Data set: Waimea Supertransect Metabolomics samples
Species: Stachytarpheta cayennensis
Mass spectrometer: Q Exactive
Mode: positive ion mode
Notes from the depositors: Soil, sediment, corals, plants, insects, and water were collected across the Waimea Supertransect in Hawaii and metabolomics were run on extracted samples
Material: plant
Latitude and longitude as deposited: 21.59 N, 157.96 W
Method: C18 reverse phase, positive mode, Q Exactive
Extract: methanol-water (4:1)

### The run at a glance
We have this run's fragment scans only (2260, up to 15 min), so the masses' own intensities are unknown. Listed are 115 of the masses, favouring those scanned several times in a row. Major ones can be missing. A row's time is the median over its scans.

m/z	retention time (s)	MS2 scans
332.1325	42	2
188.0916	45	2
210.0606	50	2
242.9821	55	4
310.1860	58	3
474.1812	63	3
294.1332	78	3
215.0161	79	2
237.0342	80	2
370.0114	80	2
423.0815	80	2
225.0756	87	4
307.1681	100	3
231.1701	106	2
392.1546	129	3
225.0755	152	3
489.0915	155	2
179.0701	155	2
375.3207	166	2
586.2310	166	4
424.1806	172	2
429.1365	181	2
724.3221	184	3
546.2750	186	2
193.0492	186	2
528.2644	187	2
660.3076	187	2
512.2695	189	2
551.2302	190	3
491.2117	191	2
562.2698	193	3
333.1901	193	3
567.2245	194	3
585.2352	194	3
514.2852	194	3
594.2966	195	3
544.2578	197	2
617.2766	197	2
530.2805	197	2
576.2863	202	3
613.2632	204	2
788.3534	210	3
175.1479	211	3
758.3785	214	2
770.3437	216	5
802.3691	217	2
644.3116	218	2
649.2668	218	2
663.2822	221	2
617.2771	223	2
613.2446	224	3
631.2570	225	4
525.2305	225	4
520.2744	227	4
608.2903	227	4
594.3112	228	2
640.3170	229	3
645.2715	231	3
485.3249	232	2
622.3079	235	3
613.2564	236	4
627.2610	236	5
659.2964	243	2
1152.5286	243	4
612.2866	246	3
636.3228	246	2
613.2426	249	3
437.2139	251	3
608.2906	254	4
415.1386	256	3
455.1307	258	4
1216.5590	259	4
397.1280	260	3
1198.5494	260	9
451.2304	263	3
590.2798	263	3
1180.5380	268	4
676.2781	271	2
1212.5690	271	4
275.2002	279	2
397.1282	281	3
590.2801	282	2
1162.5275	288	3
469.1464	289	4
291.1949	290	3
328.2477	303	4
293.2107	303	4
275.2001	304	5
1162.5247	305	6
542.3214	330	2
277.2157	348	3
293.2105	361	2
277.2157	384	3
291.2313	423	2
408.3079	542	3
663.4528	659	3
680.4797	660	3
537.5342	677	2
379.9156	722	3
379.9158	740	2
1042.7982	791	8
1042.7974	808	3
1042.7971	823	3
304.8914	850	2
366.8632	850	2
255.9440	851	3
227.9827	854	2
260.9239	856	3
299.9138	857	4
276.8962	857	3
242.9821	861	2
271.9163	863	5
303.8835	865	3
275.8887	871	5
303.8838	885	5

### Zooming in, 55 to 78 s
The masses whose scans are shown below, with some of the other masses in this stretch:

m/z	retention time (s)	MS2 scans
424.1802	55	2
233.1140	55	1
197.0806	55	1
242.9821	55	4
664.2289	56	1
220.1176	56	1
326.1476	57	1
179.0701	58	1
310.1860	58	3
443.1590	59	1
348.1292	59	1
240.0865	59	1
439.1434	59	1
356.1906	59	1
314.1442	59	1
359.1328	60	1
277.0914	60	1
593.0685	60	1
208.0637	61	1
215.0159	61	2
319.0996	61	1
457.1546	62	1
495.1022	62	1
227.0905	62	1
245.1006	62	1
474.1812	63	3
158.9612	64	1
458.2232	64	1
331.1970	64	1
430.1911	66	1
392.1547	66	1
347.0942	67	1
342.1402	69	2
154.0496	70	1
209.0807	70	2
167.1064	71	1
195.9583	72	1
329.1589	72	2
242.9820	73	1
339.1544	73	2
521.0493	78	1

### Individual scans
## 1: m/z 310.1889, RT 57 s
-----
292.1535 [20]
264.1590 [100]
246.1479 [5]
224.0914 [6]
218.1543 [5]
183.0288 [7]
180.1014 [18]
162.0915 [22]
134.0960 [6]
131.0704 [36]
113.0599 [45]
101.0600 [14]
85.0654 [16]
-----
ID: Small ions: 134.0960 C9H12N+, 131.0704 C6H11O3+, 101.0600 C5H9O2+, 85.0654 C5H9O+. Formula: undetermined. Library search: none.

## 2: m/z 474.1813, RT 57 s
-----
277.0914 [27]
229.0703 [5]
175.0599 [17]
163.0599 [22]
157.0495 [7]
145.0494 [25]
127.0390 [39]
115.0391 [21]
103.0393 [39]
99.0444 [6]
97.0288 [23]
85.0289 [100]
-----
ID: Likely formula C17H28O14 ([M+NH4]+, ion C17H32NO14+).
Annotated peaks: m/z 85.0289 C4H5O2+ | m/z 97.0288 C5H5O2+ | m/z 99.0444 C5H7O2+ | m/z 103.0393 C4H7O3+ | m/z 115.0391 C5H7O3+ | m/z 127.0390 C6H7O3+ | m/z 145.0494 C6H9O4+ | m/z 157.0495 C7H9O4+ | m/z 163.0599 C6H11O5+ | m/z 175.0599 C7H11O5+ | m/z 229.0703 C10H13O6+ | m/z 277.0914 C11H17O8+

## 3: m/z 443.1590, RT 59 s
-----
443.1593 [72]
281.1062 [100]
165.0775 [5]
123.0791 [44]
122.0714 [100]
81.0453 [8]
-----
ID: Best ion formula, uncertain: C18H27N4O7S+.
Possible structures for C18H26N4O7S [M+H]+ (probability): Cc1ncc(Cn2c(C)c(CCOC3OC(CO)C(O)C(O)C3O)sc2=O)c(N)n1 (in silico): 0.17 | something else: 0.83
Annotated peaks: m/z 81.0453 C4H5N2+ | m/z 122.0714 C6H8N3+ | m/z 123.0791 C6H9N3+• | m/z 165.0775 C7H9N4O+ | m/z 443.1593 C18H27N4O7S+ precursor

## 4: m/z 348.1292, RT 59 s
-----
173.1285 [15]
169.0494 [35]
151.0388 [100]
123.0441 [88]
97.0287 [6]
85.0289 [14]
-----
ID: Likely formula C14H18O9 ([M+NH4]+, ion C14H22NO9+). Likely class: Organooxygen compounds.
Possible structures for C14H18O9 [M+NH4]+ (probability): O=C(O)Cc1ccc(O)cc1OC1OC(CO)C(O)C(O)C1O: 0.21 | Phenylacetic acid + 2O, O-Hex, O=C(O)Cc1cc(O)ccc1OC1OC(CO)C(O)C(O)C1O: 0.04 | something else: 0.75
Annotated peaks: m/z 85.0289 C4H5O2+ | m/z 97.0287 C5H5O2+ | m/z 123.0441 C7H7O2+ | m/z 151.0388 C8H7O3+ | m/z 169.0494 C8H9O4+

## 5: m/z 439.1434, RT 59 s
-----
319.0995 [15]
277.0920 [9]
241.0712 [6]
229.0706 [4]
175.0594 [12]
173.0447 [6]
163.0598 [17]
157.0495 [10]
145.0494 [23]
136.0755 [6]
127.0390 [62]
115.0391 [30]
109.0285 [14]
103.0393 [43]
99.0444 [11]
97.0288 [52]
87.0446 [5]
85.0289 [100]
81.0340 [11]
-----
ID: Elutes with scan 2, and together they fit one molecule, C17H28O14, as [M+NH4]+ there and [M+H-H2O]+ here. The ion is then C17H27O13+.
Annotated peaks: m/z 81.0340 C5H5O+ | m/z 85.0289 C4H5O2+ | m/z 87.0446 C4H7O2+ | m/z 97.0288 C5H5O2+ | m/z 99.0444 C5H7O2+ | m/z 103.0393 C4H7O3+ | m/z 109.0285 C6H5O2+ | m/z 115.0391 C5H7O3+ | m/z 127.0390 C6H7O3+ | m/z 145.0494 C6H9O4+ | m/z 157.0495 C7H9O4+ | m/z 163.0598 C6H11O5+ | m/z 173.0447 C7H9O5+ | m/z 175.0594 C7H11O5+ | m/z 229.0706 C10H13O6+ | m/z 241.0712 C11H13O6+ | m/z 277.0920 C11H17O8+

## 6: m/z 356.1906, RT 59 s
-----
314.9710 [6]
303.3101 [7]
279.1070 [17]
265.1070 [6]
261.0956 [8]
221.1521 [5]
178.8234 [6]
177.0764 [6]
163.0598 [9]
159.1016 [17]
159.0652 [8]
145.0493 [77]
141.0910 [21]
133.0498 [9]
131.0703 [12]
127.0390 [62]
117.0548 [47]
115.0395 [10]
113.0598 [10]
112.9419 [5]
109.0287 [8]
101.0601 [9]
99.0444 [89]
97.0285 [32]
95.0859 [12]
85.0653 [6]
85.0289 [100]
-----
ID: Best ion formula, uncertain: C14H30NO9+.
Possible structures for C14H26O9 [M+NH4]+ (probability): CC1OC(CO)C(O)C(OC2OC(CO)C(O)C(O)C2O)C1C: 0.14 | CC1OC(COC2OC(CO)C(O)C(O)C2O)C(O)C(O)C1C: 0.04 | something else: 0.82
Annotated peaks: m/z 85.0289 C4H5O2+ | m/z 85.0653 C5H9O+ | m/z 95.0859 C7H11+ | m/z 97.0285 C5H5O2+ | m/z 99.0444 C5H7O2+ | m/z 101.0601 C5H9O2+ | m/z 109.0287 C6H5O2+ | m/z 113.0598 C6H9O2+ | m/z 115.0395 C5H7O3+ | m/z 117.0548 C5H9O3+ | m/z 127.0390 C6H7O3+ | m/z 131.0703 C6H11O3+ | m/z 133.0498 C5H9O4+ | m/z 141.0910 C8H13O2+ | m/z 145.0493 C6H9O4+ | m/z 159.0652 C7H11O4+ | m/z 159.1016 C8H15O3+ | m/z 163.0598 C6H11O5+ | m/z 177.0764 C7H13O5+ | m/z 279.1070 C11H19O8+

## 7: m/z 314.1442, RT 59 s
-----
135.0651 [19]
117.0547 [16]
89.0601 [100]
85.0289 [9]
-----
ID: Composition C11H24NO9+; not identified further.
Annotated peaks: m/z 85.0289 C4H5O2+ | m/z 89.0601 C4H9O2+ | m/z 117.0547 C5H9O3+ | m/z 135.0651 C5H11O4+

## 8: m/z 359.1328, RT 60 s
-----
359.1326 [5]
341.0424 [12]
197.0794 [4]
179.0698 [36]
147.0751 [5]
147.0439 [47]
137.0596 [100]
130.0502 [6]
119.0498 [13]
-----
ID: Likely formula C16H22O9 ([M+H]+, ion C16H23O9+).
Annotated peaks: m/z 119.0498 C8H7O+ | m/z 137.0596 C8H9O2+ | m/z 147.0439 C9H7O2+ | m/z 179.0698 C10H11O3+ | m/z 359.1326 C16H23O9+ precursor

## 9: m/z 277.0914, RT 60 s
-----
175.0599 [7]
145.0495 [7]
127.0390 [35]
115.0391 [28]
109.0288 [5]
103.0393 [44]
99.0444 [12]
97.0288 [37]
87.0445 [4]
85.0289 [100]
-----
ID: Best ion formula, uncertain: C11H17O8+.
Annotated peaks: m/z 85.0289 C4H5O2+ | m/z 87.0445 C4H7O2+ | m/z 97.0288 C5H5O2+ | m/z 99.0444 C5H7O2+ | m/z 103.0393 C4H7O3+ | m/z 109.0288 C6H5O2+ | m/z 115.0391 C5H7O3+ | m/z 127.0390 C6H7O3+ | m/z 145.0495 C6H9O4+ | m/z 175.0599 C7H11O5+

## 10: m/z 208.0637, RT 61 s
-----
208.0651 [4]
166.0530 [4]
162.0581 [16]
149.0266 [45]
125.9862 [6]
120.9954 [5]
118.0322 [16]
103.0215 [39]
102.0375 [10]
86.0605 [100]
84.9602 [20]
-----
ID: Likely formula C7H13NO4S ([M+H]+, ion C7H14NO4S+). Likely class: Carboxylic acids and derivatives.
Possible structures for C7H13NO4S [M+H]+ (probability): CC(=O)NCCSCC(O)C(=O)O (in silico): 0.17 | S-(2-Hydroxyethyl)-N-acetyl-cysteine, CC(=O)NC(CSCCO)C(=O)O: 0.04 | something else: 0.79
Annotated peaks: m/z 86.0605 C4H8NO+ | m/z 102.0375 C4H8NS+ | m/z 103.0215 C4H7OS+ | m/z 118.0322 C4H8NOS+ (C3H6O3 lost) | m/z 120.9954 C3H5O3S+ (C4H9NO lost) | m/z 125.9862 CH4NO4S+ (C6H10 lost) | m/z 149.0266 C5H9O3S+ (C2H5NO lost) | m/z 162.0581 C6H12NO2S+ (CH2O2 lost) | m/z 166.0530 C5H12NO3S+ (C2H2O lost) | m/z 208.0651 C7H14NO4S+ precursor

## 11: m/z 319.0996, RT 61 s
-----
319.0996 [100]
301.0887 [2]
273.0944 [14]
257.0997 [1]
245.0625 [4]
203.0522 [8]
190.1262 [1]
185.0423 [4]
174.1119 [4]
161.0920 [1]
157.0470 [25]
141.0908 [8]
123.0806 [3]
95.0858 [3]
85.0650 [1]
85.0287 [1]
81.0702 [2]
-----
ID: Likely formula C11H20O9 ([M+Na]+, ion C11H20NaO9+).
Annotated peaks: m/z 81.0702 C6H9+ | m/z 85.0287 C4H5O2+ | m/z 85.0650 C5H9O+ | m/z 95.0858 C7H11+ | m/z 123.0806 C8H11O+ | m/z 141.0908 C8H13O2+ | m/z 157.0470 C5H10NaO4+ | m/z 185.0423 C6H10NaO5+ | m/z 203.0522 C6H12NaO6+ | m/z 245.0625 C8H14NaO7+ (C3H6O2 lost) | m/z 257.0997 C10H18NaO6+ (CH2O3 lost) | m/z 273.0944 C10H18NaO7+ (CH2O2 lost) | m/z 301.0887 C11H18NaO8+ (H2O lost) | m/z 319.0996 C11H20NaO9+ precursor

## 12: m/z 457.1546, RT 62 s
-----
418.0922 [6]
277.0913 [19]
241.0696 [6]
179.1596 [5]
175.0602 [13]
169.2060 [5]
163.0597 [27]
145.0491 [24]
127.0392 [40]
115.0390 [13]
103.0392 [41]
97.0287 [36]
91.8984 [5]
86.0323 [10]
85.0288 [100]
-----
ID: Comes out with scan 2, and together they fit one molecule, C17H28O14, as [M+NH4]+ there and [M+H]+ here. That would make the ion C17H29O14+.
Annotated peaks: m/z 85.0288 C4H5O2+ | m/z 97.0287 C5H5O2+ | m/z 103.0392 C4H7O3+ | m/z 115.0390 C5H7O3+ | m/z 127.0392 C6H7O3+ | m/z 145.0491 C6H9O4+ | m/z 163.0597 C6H11O5+ | m/z 175.0602 C7H11O5+ | m/z 277.0913 C11H17O8+

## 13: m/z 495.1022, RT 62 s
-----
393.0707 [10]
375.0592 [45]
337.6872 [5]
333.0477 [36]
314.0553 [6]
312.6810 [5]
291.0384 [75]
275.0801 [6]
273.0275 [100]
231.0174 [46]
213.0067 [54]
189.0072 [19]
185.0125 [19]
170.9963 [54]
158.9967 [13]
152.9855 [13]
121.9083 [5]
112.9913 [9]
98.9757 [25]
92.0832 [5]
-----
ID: Likely metal adduct ion.

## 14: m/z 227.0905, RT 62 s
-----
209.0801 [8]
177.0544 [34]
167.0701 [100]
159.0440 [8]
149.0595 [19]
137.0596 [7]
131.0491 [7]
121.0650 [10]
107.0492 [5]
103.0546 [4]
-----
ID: Composition C11H15O5+; not identified further.
Annotated peaks: m/z 103.0546 C8H7+ | m/z 107.0492 C7H7O+ | m/z 121.0650 C8H9O+ | m/z 131.0491 C9H7O+ | m/z 137.0596 C8H9O2+ (C3H6O3 lost) | m/z 149.0595 C9H9O2+ (C2H6O3 lost) | m/z 159.0440 C10H7O2+ | m/z 167.0701 C9H11O3+ (C2H4O2 lost) | m/z 177.0544 C10H9O3+ | m/z 209.0801 C11H13O4+ (H2O lost)

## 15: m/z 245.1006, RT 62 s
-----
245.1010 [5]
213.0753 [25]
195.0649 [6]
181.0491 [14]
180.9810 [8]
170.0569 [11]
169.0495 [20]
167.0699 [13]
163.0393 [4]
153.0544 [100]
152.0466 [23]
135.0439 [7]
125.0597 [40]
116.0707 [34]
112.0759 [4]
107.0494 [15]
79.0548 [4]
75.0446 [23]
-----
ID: Likely formula C11H16O6 ([M+H]+, ion C11H17O6+).
Annotated peaks: m/z 75.0446 C3H7O2+ | m/z 79.0548 C6H7+ | m/z 107.0494 C7H7O+ | m/z 125.0597 C7H9O2+ | m/z 135.0439 C8H7O2+ | m/z 152.0466 C8H8O3+• | m/z 153.0544 C8H9O3+ (C3H8O3 lost) | m/z 163.0393 C9H7O3+ | m/z 167.0699 C9H11O3+ (C2H6O3 lost) | m/z 169.0495 C8H9O4+ (C3H8O2 lost) | m/z 170.0569 C8H10O4+• | m/z 181.0491 C9H9O4+ | m/z 195.0649 C10H11O4+ | m/z 213.0753 C10H13O5+ (CH4O lost) | m/z 245.1010 C11H17O6+ precursor

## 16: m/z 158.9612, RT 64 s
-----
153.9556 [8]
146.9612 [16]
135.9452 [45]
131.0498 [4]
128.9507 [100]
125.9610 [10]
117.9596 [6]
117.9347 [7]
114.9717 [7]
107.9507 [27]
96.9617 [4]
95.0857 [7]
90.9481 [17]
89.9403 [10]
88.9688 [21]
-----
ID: Likely inorganic or metal-containing ion.

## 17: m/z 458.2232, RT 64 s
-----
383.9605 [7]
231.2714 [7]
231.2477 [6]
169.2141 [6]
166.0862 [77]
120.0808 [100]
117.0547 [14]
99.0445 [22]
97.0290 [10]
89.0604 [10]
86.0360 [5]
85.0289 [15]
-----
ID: Formula candidates: C18H36NO12+, score 0.72. If right, neutral C18H32O12, [M+NH4]+. Under C18H36NO12+: assigned product ions: 166.0862 C9H12NO2+, 117.0547 C5H9O3+, 99.0445 C5H7O2+, 97.0290 C5H5O2+, 89.0604 C4H9O2+, 85.0289 C4H5O2+. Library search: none.

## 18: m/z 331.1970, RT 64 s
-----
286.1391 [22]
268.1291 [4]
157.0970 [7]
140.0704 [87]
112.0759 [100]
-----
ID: Best ion formula, uncertain: C14H27N4O5+. This scan alone may not settle the call.
Possible structures for C14H26N4O5 [M+H]+ (probability): Leu-Gln-Ala, CC(C)CC(N)C(=O)NC(CCC(N)=O)C(=O)NC(C)C(=O)O: 0.09 | Ile-Gln-Ala, CCC(C)C(N)C(=O)NC(CCC(N)=O)C(=O)NC(C)C(=O)O: 0.07 | something else: 0.84
Annotated peaks: m/z 112.0759 C6H10NO+ | m/z 140.0704 C7H10NO2+ | m/z 157.0970 C7H13N2O2+ | m/z 268.1291 C12H18N3O4+ | m/z 286.1391 C12H20N3O5+ (C2H7N lost)

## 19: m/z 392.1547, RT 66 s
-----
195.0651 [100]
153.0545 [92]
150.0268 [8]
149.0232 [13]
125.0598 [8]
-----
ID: Tentatively COc1cc(C(O)CC(=O)O)ccc1OC1OC(CO)C(O)C(O)C1O or a related isomer (C16H22O10, [M+NH4]+).
Possible structures for C16H22O10 [M+NH4]+ (probability): COc1cc(C(O)CC(=O)O)ccc1OC1OC(CO)C(O)C(O)C1O: 0.21 | something else: 0.79
Annotated peaks: m/z 125.0598 C7H9O2+ | m/z 149.0232 C8H5O3+ | m/z 153.0545 C8H9O3+ | m/z 195.0651 C10H11O4+

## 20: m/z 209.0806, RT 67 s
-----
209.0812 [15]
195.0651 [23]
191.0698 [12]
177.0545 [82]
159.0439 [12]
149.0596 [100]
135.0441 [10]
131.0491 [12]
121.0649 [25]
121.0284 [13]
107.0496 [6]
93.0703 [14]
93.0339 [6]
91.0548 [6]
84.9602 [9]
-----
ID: Composition C11H13O4+; not identified further.
Annotated peaks: m/z 91.0548 C7H7+ | m/z 93.0339 C6H5O+ | m/z 93.0703 C7H9+ | m/z 107.0496 C7H7O+ | m/z 121.0284 C7H5O2+ (C4H8O2 lost) | m/z 121.0649 C8H9O+ (C3H4O3 lost) | m/z 131.0491 C9H7O+ (C2H6O3 lost) | m/z 135.0441 C8H7O2+ (C3H6O2 lost) | m/z 149.0596 C9H9O2+ (C2H4O2 lost) | m/z 159.0439 C10H7O2+ | m/z 177.0545 C10H9O3+ (CH4O lost) | m/z 191.0698 C11H11O3+ (H2O lost) | m/z 195.0651 C10H11O4+ (CH2 lost) | m/z 209.0812 C11H13O4+ precursor

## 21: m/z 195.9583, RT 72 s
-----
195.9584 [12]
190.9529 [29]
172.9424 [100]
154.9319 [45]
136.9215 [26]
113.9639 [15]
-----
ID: Likely inorganic or metal-containing ion.

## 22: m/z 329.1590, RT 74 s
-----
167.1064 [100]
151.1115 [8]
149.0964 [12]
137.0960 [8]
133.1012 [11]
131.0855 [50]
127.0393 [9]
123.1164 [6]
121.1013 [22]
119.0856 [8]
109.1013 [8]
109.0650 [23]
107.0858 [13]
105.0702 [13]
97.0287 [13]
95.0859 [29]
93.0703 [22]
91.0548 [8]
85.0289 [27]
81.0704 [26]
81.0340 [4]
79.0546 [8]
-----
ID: Composition C16H25O7+; not identified further.
Annotated peaks: m/z 79.0546 C6H7+ | m/z 81.0340 C5H5O+ | m/z 81.0704 C6H9+ | m/z 85.0289 C4H5O2+ | m/z 91.0548 C7H7+ | m/z 93.0703 C7H9+ | m/z 95.0859 C7H11+ | m/z 97.0287 C5H5O2+ | m/z 105.0702 C8H9+ | m/z 107.0858 C8H11+ | m/z 109.0650 C7H9O+ | m/z 109.1013 C8H13+ | m/z 119.0856 C9H11+ | m/z 121.1013 C9H13+ | m/z 123.1164 C9H15+ | m/z 127.0393 C6H7O3+ | m/z 131.0855 C10H11+ | m/z 133.1012 C10H13+ | m/z 137.0960 C9H13O+ | m/z 149.0964 C10H13O+ | m/z 151.1115 C10H15O+ | m/z 167.1064 C10H15O2+

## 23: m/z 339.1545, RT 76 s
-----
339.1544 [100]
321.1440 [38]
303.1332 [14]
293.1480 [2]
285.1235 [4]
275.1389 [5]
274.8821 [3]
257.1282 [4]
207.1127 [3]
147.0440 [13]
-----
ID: Likely formula C16H22N2O6 ([M+H]+, ion C16H23N2O6+).
Annotated peaks: m/z 147.0440 C9H7O2+ | m/z 207.1127 C11H15N2O2+ | m/z 257.1282 C15H17N2O2+ | m/z 275.1389 C15H19N2O3+ (CH2O2 + H2O lost) | m/z 285.1235 C16H17N2O3+ (3 H2O lost) | m/z 303.1332 C16H19N2O4+ (2 H2O lost) | m/z 321.1440 C16H21N2O5+ (H2O lost) | m/z 339.1544 C16H23N2O6+ precursor

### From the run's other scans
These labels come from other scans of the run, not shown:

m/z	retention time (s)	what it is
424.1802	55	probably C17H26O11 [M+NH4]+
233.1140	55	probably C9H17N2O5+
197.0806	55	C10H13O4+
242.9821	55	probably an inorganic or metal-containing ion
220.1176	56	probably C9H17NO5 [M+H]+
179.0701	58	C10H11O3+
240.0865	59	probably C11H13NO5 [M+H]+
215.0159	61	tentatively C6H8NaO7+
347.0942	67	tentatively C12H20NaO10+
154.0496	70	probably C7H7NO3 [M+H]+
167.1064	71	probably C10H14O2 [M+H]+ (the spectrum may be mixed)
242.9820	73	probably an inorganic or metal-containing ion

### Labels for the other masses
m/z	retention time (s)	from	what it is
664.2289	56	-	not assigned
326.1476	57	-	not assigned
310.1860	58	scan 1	not assigned
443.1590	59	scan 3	tentatively C18H27N4O7S+
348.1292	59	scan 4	probably C14H18O9 [M+NH4]+
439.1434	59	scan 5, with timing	probably [M+H-H2O]+ of the molecule that gives 474.1812 (C17H28O14)
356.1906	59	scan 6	tentatively C14H30NO9+
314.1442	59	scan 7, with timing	probably [M+NH4]+ of the molecule that gives 319.0996 (C11H20O9)
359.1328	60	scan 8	probably C16H22O9 [M+H]+
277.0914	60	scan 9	tentatively C11H17O8+
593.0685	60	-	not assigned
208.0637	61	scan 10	probably C7H13NO4S [M+H]+
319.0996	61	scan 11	probably C11H20O9 [M+Na]+
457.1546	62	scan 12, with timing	probably [M+H]+ of the molecule that gives 474.1812 (C17H28O14)
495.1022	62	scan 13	probably a metal adduct ion
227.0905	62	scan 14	C11H15O5+
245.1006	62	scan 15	probably C11H16O6 [M+H]+
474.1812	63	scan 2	probably C17H28O14 [M+NH4]+
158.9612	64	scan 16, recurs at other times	probably an inorganic or metal-containing ion (perhaps background, or a peak's tail)
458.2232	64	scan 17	not assigned
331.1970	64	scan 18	tentatively C14H27N4O5+
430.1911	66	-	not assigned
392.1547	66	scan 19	tentatively COc1cc(C(O)CC(=O)O)ccc1OC1OC(CO)C(O)C(O)C1O or an isomer, C16H22O10 [M+NH4]+
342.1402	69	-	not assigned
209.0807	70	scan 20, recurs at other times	C11H13O4+ (perhaps background, or a peak's tail)
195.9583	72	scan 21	probably an inorganic or metal-containing ion
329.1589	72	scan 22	C16H25O7+
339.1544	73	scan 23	probably C16H22N2O6 [M+H]+
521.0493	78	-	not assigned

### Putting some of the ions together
- At 61 s, 2 masses probably come from one molecule, C11H20O9: 319.0996 [M+Na]+ and 314.1442 [M+NH4]+.
- At 63 s, 3 masses probably come from one molecule, C17H28O14: 474.1812 [M+NH4]+, 457.1546 [M+H]+ and 439.1434 [M+H-H2O]+.